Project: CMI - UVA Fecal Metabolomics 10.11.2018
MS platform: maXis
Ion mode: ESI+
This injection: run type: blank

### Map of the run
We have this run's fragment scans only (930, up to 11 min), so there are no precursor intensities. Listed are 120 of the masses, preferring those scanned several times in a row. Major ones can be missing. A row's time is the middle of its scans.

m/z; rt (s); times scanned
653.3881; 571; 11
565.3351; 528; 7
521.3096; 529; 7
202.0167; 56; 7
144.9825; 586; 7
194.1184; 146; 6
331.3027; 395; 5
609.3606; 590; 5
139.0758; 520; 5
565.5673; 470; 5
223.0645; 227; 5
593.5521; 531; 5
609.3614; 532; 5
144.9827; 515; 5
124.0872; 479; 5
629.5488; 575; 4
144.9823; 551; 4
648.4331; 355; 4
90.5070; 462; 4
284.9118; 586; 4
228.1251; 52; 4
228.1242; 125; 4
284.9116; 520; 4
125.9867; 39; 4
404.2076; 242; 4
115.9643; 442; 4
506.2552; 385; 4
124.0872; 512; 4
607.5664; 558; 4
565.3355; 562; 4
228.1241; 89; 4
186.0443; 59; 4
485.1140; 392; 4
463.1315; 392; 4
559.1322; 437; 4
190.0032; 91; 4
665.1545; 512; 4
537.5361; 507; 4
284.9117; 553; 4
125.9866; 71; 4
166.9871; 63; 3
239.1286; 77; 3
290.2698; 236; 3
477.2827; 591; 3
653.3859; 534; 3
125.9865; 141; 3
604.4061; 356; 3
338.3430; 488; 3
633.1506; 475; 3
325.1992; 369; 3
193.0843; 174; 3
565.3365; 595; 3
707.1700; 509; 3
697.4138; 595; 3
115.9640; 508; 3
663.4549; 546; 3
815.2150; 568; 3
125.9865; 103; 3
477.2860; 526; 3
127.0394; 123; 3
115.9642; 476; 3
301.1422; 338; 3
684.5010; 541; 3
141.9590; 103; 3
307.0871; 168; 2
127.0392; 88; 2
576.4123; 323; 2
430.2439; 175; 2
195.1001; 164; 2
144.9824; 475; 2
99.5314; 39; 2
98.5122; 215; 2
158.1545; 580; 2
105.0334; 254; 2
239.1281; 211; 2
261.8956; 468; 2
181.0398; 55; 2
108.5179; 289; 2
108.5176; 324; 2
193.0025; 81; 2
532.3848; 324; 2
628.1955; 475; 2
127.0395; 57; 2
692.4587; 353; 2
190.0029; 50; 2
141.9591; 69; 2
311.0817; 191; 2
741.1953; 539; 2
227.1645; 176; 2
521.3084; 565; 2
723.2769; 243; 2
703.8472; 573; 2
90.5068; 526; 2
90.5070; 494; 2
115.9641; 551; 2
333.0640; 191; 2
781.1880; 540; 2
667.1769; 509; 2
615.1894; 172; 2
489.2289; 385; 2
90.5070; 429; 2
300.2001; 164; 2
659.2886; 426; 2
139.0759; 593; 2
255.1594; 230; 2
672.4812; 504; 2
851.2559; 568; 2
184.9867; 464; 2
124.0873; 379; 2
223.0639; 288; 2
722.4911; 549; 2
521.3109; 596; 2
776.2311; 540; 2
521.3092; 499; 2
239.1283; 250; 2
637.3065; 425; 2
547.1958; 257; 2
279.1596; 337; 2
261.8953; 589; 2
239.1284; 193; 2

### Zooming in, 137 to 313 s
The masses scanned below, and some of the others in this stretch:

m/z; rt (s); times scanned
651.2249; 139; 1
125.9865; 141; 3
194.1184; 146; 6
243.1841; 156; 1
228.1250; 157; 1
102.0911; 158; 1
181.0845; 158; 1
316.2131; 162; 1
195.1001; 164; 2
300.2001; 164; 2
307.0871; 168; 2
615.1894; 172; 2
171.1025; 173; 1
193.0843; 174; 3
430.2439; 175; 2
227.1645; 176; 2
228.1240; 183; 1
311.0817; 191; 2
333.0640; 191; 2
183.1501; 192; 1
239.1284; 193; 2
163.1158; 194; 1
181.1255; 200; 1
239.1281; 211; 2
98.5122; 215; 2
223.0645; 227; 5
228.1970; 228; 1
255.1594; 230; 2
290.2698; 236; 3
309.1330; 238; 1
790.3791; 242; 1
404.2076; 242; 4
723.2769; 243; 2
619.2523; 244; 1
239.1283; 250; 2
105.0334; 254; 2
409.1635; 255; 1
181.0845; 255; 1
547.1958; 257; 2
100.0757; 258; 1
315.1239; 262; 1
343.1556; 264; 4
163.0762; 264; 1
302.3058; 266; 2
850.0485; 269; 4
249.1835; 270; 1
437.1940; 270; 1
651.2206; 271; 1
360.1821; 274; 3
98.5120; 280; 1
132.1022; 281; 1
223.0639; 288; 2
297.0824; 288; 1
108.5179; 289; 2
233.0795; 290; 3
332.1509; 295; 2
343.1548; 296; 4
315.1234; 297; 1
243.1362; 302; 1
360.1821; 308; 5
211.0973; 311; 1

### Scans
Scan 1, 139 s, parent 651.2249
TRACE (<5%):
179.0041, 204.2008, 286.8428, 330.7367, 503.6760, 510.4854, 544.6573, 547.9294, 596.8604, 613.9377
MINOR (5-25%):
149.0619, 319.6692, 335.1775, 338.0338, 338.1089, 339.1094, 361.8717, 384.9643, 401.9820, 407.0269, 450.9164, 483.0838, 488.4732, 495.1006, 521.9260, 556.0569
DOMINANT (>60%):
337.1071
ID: Ion formula probably C36H36NaO10+. This scan alone may not settle the call. Confidence 0.68.

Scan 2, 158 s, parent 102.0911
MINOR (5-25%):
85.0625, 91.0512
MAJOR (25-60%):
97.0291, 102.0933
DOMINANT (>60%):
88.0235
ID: Ion formula probably C5H12NO+. Possibly formed in the source. Much of the strong signal is not assigned to this ion.

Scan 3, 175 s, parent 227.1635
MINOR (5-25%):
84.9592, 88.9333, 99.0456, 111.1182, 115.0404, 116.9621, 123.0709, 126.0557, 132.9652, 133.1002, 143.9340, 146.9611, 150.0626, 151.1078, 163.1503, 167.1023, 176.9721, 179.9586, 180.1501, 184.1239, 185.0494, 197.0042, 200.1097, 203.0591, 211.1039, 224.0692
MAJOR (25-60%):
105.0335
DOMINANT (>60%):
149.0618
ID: Ion formula probably C13H23O3+. This scan alone may not settle the call. Much of the strong signal is not assigned to this ion.

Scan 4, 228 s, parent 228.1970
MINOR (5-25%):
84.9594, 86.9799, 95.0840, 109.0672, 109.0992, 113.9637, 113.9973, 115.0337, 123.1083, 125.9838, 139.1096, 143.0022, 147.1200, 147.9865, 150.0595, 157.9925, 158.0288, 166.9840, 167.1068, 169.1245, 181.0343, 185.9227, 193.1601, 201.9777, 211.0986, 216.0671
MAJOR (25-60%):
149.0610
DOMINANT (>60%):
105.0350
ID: Ion formula probably C13H26NO2+. Much of the strong signal is not assigned to this ion.

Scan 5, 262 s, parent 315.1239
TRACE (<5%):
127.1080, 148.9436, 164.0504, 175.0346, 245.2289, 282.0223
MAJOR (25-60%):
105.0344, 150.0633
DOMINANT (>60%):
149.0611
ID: Tentatively Diethylene glycol dibenzoate, O=C(OCCOCCOC(=O)c1ccccc1)c1ccccc1 or a related isomer (C18H18O5, [M+H]+). This scan alone may not settle the call. Confidence 0.54.
Annotated peaks:
105.0344 = C7H5O+
149.0611 = C9H9O2+ (loss of C9H10O3)
Chance of each structure for C18H18O5 [M+H]+:
Diethylene glycol dibenzoate, O=C(OCCOCCOC(=O)c1ccccc1)c1ccccc1: 40%
not listed: 60%

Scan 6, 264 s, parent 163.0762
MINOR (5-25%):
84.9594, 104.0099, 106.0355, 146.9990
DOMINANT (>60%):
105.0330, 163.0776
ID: Candidate ion formulas, none certain: C10H11O2+, score 0.55. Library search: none.

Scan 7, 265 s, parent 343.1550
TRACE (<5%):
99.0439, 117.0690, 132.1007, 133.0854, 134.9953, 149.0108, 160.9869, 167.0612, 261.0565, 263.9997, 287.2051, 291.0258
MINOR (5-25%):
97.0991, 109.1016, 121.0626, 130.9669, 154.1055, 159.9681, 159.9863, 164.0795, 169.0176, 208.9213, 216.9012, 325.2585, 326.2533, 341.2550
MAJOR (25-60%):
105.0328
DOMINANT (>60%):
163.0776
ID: Composition C20H23O5+; not identified further. Much of the strong signal is not assigned to this ion.

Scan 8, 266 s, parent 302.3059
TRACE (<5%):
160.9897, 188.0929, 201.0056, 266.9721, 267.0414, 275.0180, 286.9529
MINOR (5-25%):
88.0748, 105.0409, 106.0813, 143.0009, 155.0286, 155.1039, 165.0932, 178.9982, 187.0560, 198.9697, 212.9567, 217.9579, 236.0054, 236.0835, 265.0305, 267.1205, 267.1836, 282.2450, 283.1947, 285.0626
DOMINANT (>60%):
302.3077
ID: Ion formula probably C18H40NO2+.

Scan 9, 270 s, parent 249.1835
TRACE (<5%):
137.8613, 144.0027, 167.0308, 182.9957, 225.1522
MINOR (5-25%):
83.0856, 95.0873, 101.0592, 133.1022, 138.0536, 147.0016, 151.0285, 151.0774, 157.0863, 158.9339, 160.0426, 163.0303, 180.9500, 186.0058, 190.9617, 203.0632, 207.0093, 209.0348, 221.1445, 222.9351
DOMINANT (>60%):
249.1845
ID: Fragments with one fitting formula: 83.0856 C6H11+. Formula: undetermined. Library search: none.

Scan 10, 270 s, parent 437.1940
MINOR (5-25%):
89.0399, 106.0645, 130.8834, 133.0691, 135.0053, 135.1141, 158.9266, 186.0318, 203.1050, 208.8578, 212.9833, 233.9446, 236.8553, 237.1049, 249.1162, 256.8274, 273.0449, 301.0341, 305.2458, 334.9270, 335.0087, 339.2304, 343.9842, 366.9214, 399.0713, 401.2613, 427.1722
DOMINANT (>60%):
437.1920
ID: Ion formula probably C24H30NaO6+. This scan alone may not settle the call. Much of the strong signal is not assigned to this ion.

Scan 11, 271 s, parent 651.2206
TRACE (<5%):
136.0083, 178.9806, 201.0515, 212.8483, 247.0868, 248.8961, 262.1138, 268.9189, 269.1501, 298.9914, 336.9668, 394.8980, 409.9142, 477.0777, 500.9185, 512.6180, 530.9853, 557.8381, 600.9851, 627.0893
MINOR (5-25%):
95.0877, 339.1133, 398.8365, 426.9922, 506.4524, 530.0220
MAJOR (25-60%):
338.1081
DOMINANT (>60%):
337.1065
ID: Ion formula probably C36H36NaO10+. This scan alone may not settle the call. Confidence 0.78.
Annotated peaks:
477.0777 = C23H18NaO10+ (loss of C13H18)

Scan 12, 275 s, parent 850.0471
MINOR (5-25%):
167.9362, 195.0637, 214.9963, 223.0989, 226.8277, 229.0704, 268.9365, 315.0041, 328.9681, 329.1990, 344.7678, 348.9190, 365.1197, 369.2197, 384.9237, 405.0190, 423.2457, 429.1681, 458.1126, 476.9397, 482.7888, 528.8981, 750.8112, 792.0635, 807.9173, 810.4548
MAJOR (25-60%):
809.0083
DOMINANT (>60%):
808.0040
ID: Neutral losses: C3H6 to 808.0040. Formula: undetermined. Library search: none.

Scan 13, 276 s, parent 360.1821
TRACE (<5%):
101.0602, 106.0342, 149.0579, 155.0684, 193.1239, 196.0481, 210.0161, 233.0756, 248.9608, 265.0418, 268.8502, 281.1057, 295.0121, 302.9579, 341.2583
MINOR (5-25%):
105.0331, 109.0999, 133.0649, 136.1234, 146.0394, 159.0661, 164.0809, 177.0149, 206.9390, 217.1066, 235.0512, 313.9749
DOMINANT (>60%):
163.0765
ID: Ion formula probably C20H26NO5+. Confidence 0.80.
Annotated peaks:
101.0602 = C5H9O2+
105.0331 = C7H5O+
133.0649 = C9H9O+
159.0661 = C7H11O4+
163.0765 = C10H11O2+ (loss of C10H15NO3)
217.1066 = C10H17O5+ (loss of C10H9N)

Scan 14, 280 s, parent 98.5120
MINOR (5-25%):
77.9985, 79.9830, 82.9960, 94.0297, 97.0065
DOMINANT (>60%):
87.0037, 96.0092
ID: Formula: undetermined. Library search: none.

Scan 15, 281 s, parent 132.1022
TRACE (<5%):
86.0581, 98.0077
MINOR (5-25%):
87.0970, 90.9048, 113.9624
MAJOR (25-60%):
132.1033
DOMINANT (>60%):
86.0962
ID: Tentatively Leucine, CC(C)CC(N)C(=O)O or a related isomer (C6H13NO2, [M+H]+). Confidence 0.59. Class: Carboxylic acids and derivatives.
Annotated peaks:
86.0962 = C5H12N+ (loss of CH2O2)
132.1033 = C6H14NO2+ (precursor)

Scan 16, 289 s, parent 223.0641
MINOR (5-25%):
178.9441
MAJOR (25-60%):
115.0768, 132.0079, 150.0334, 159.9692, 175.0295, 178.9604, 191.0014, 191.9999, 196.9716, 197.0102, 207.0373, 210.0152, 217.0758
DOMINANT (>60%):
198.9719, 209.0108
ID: Ion formula probably C9H19S3+. This scan alone may not settle the call. Much of the strong signal is not assigned to this ion.

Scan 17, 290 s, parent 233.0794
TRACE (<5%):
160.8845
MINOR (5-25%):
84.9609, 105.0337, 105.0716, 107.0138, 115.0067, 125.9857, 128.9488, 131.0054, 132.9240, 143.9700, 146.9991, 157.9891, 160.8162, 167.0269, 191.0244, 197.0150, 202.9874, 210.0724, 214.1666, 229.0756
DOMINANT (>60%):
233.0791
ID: Ion formula probably C11H14NaO4+. This scan alone may not settle the call.

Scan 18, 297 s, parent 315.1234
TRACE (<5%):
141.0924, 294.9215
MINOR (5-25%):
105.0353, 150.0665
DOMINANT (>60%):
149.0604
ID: Likely formula C18H18O5 ([M+H]+, ion C18H19O5+). This scan alone may not settle the call. Confidence 0.87.
Annotated peaks:
149.0604 = C9H9O2+ (loss of C9H10O3)
Chance of each structure for C18H18O5 [M+H]+:
Diethylene glycol dibenzoate, O=C(OCCOCCOC(=O)c1ccccc1)c1ccccc1: 35%
not listed: 65%

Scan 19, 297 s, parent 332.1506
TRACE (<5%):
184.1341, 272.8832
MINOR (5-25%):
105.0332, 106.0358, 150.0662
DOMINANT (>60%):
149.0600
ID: Composition C18H22NO5+; not identified further. This scan alone may not settle the call. Confidence 0.92.
Annotated peaks:
105.0332 = C7H5O+
149.0600 = C9H9O2+ (loss of C9H13NO3)

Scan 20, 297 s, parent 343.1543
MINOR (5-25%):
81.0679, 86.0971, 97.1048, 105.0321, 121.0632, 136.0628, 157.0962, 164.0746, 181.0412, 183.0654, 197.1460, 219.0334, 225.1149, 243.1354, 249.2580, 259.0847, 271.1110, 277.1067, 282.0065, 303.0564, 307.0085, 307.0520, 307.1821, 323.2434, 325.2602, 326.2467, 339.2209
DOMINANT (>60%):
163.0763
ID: [M+H]+ of C20H22O5; probably Di(propylene glycol) dibenzoate, CC(COCC(C)OC(=O)c1ccccc1)OC(=O)c1ccccc1 or a near isomer. Confidence 0.74.
Annotated peaks:
163.0763 = C10H11O2+ (loss of C10H12O3)
183.0654 = C9H11O4+ (loss of C11H12O)
271.1110 = C20H15O+
277.1067 = C15H17O5+ (loss of C5H6)
Chance of each structure for C20H22O5 [M+H]+:
Di(propylene glycol) dibenzoate, CC(COCC(C)OC(=O)c1ccccc1)OC(=O)c1ccccc1: 43%
2-(2-benzoyloxypropoxy)propyl benzoate, CC(COC(=O)c1ccccc1)OCC(C)OC(=O)c1ccccc1: 7%
3-(3-benzoyloxypropoxy)propyl benzoate, O=C(OCCCOCCCOC(=O)c1ccccc1)c1ccccc1: 6%
not listed: 44%

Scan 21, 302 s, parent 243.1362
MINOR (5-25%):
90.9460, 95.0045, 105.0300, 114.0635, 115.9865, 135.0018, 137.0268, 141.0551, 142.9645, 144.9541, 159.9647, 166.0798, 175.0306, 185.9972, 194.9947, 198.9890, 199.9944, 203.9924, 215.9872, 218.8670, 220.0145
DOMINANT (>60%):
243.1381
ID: Ion formula probably C14H20NaO2+. This ion alone may not settle the call. Much of the strong signal is not assigned to this ion.

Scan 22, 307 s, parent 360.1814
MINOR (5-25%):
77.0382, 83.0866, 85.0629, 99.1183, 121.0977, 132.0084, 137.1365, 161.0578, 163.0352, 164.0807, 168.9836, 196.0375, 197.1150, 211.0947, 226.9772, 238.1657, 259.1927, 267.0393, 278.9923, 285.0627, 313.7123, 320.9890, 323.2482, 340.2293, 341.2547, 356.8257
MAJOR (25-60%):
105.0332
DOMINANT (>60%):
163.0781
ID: Composition C20H26NO5+; not identified further. Much of the strong signal is not assigned to this ion.

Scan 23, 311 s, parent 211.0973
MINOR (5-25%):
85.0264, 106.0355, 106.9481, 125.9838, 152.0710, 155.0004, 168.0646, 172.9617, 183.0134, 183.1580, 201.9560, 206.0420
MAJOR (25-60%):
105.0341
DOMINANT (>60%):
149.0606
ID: Likely 2-(2-Hydroxyethoxy)ethyl benzoate, O=C(OCCOCCO)c1ccccc1 (C11H14O4, [M+H]+). Much of the strong signal is not assigned to this ion.

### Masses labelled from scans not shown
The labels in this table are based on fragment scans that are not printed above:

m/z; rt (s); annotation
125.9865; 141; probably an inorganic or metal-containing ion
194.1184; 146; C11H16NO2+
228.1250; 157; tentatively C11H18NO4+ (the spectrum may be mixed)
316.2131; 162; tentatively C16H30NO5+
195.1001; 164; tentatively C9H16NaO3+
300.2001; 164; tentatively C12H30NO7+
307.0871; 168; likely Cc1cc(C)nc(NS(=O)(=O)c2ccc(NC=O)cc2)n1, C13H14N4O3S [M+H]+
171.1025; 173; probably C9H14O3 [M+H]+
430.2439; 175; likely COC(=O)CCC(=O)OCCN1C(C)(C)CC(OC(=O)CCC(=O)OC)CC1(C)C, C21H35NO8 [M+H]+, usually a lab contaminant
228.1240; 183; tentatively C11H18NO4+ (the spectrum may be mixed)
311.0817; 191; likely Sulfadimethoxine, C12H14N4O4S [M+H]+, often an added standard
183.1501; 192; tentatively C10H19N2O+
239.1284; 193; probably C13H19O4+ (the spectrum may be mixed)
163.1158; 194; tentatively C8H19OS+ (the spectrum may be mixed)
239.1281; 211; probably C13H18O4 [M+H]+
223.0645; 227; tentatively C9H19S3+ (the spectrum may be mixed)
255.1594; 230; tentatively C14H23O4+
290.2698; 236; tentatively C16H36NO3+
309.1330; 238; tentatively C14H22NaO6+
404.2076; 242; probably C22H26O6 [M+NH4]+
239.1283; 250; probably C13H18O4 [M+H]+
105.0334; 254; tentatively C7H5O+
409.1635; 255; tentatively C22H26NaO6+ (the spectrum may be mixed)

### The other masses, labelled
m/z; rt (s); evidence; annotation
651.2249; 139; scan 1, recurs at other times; tentatively C36H36NaO10+ (perhaps background, or a peak's tail)
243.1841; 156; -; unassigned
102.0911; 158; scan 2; tentatively C5H12NO+ (the spectrum may be mixed)
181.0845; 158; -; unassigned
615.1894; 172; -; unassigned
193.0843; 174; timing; probably [M+Na]+ of the molecule that gives 171.1025 (C9H14O3)
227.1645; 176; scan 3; tentatively C13H23O3+ (the spectrum may be mixed)
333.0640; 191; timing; probably [M+Na]+ of the molecule that gives 311.0817 (likely Sulfadimethoxine), often an added standard
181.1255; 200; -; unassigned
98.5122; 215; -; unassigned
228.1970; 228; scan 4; tentatively C13H26NO2+ (the spectrum may be mixed)
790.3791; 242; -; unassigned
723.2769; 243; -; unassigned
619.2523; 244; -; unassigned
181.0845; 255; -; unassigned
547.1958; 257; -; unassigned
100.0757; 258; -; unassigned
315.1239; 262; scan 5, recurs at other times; tentatively Diethylene glycol dibenzoate or an isomer, C18H18O5 [M+H]+, usually a lab contaminant (perhaps background, or a peak's tail)
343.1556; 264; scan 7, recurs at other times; probably C20H23O5+ (the spectrum may be mixed) (perhaps background, or a peak's tail)
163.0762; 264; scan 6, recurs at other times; unassigned (perhaps background, or a peak's tail)
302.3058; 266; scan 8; tentatively C18H40NO2+
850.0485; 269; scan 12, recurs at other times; unassigned (perhaps background, or a peak's tail)
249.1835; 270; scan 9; unassigned
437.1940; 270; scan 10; tentatively C24H30NaO6+ (the spectrum may be mixed)
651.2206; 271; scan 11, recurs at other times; tentatively C36H36NaO10+ (perhaps background, or a peak's tail)
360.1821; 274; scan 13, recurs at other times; tentatively C20H26NO5+ (perhaps background, or a peak's tail)
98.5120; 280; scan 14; unassigned
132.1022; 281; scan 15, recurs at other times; tentatively Leucine or an isomer, C6H13NO2 [M+H]+ (perhaps background, or a peak's tail)
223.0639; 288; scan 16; tentatively C9H19S3+ (the spectrum may be mixed)
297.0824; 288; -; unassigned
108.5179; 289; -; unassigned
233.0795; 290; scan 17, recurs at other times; tentatively C11H14NaO4+ (perhaps background, or a peak's tail)
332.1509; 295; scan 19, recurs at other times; probably C18H22NO5+ (perhaps background, or a peak's tail)
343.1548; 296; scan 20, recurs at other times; likely Di(propylene glycol) dibenzoate or an isomer, C20H22O5 [M+H]+, usually a lab contaminant (perhaps background, or a peak's tail)
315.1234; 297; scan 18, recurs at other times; probably C18H18O5 [M+H]+ (perhaps background, or a peak's tail)
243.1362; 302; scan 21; tentatively C14H20NaO2+ (the spectrum may be mixed)
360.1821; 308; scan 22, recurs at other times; probably C20H26NO5+ (the spectrum may be mixed) (perhaps background, or a peak's tail)
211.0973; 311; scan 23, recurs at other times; likely 2-(2-Hydroxyethoxy)ethyl benzoate, C11H14O4 [M+H]+ (the spectrum may be mixed), usually a lab contaminant (perhaps background, or a peak's tail)

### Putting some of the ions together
- At 173 s, 2 masses probably come from one molecule, C9H14O3: 171.1025 [M+H]+ and 193.0843 [M+Na]+.
- At 191 s, 2 masses probably come from one molecule, likely Sulfadimethoxine (C12H14N4O4S), often an added standard: 311.0817 [M+H]+ and 333.0640 [M+Na]+.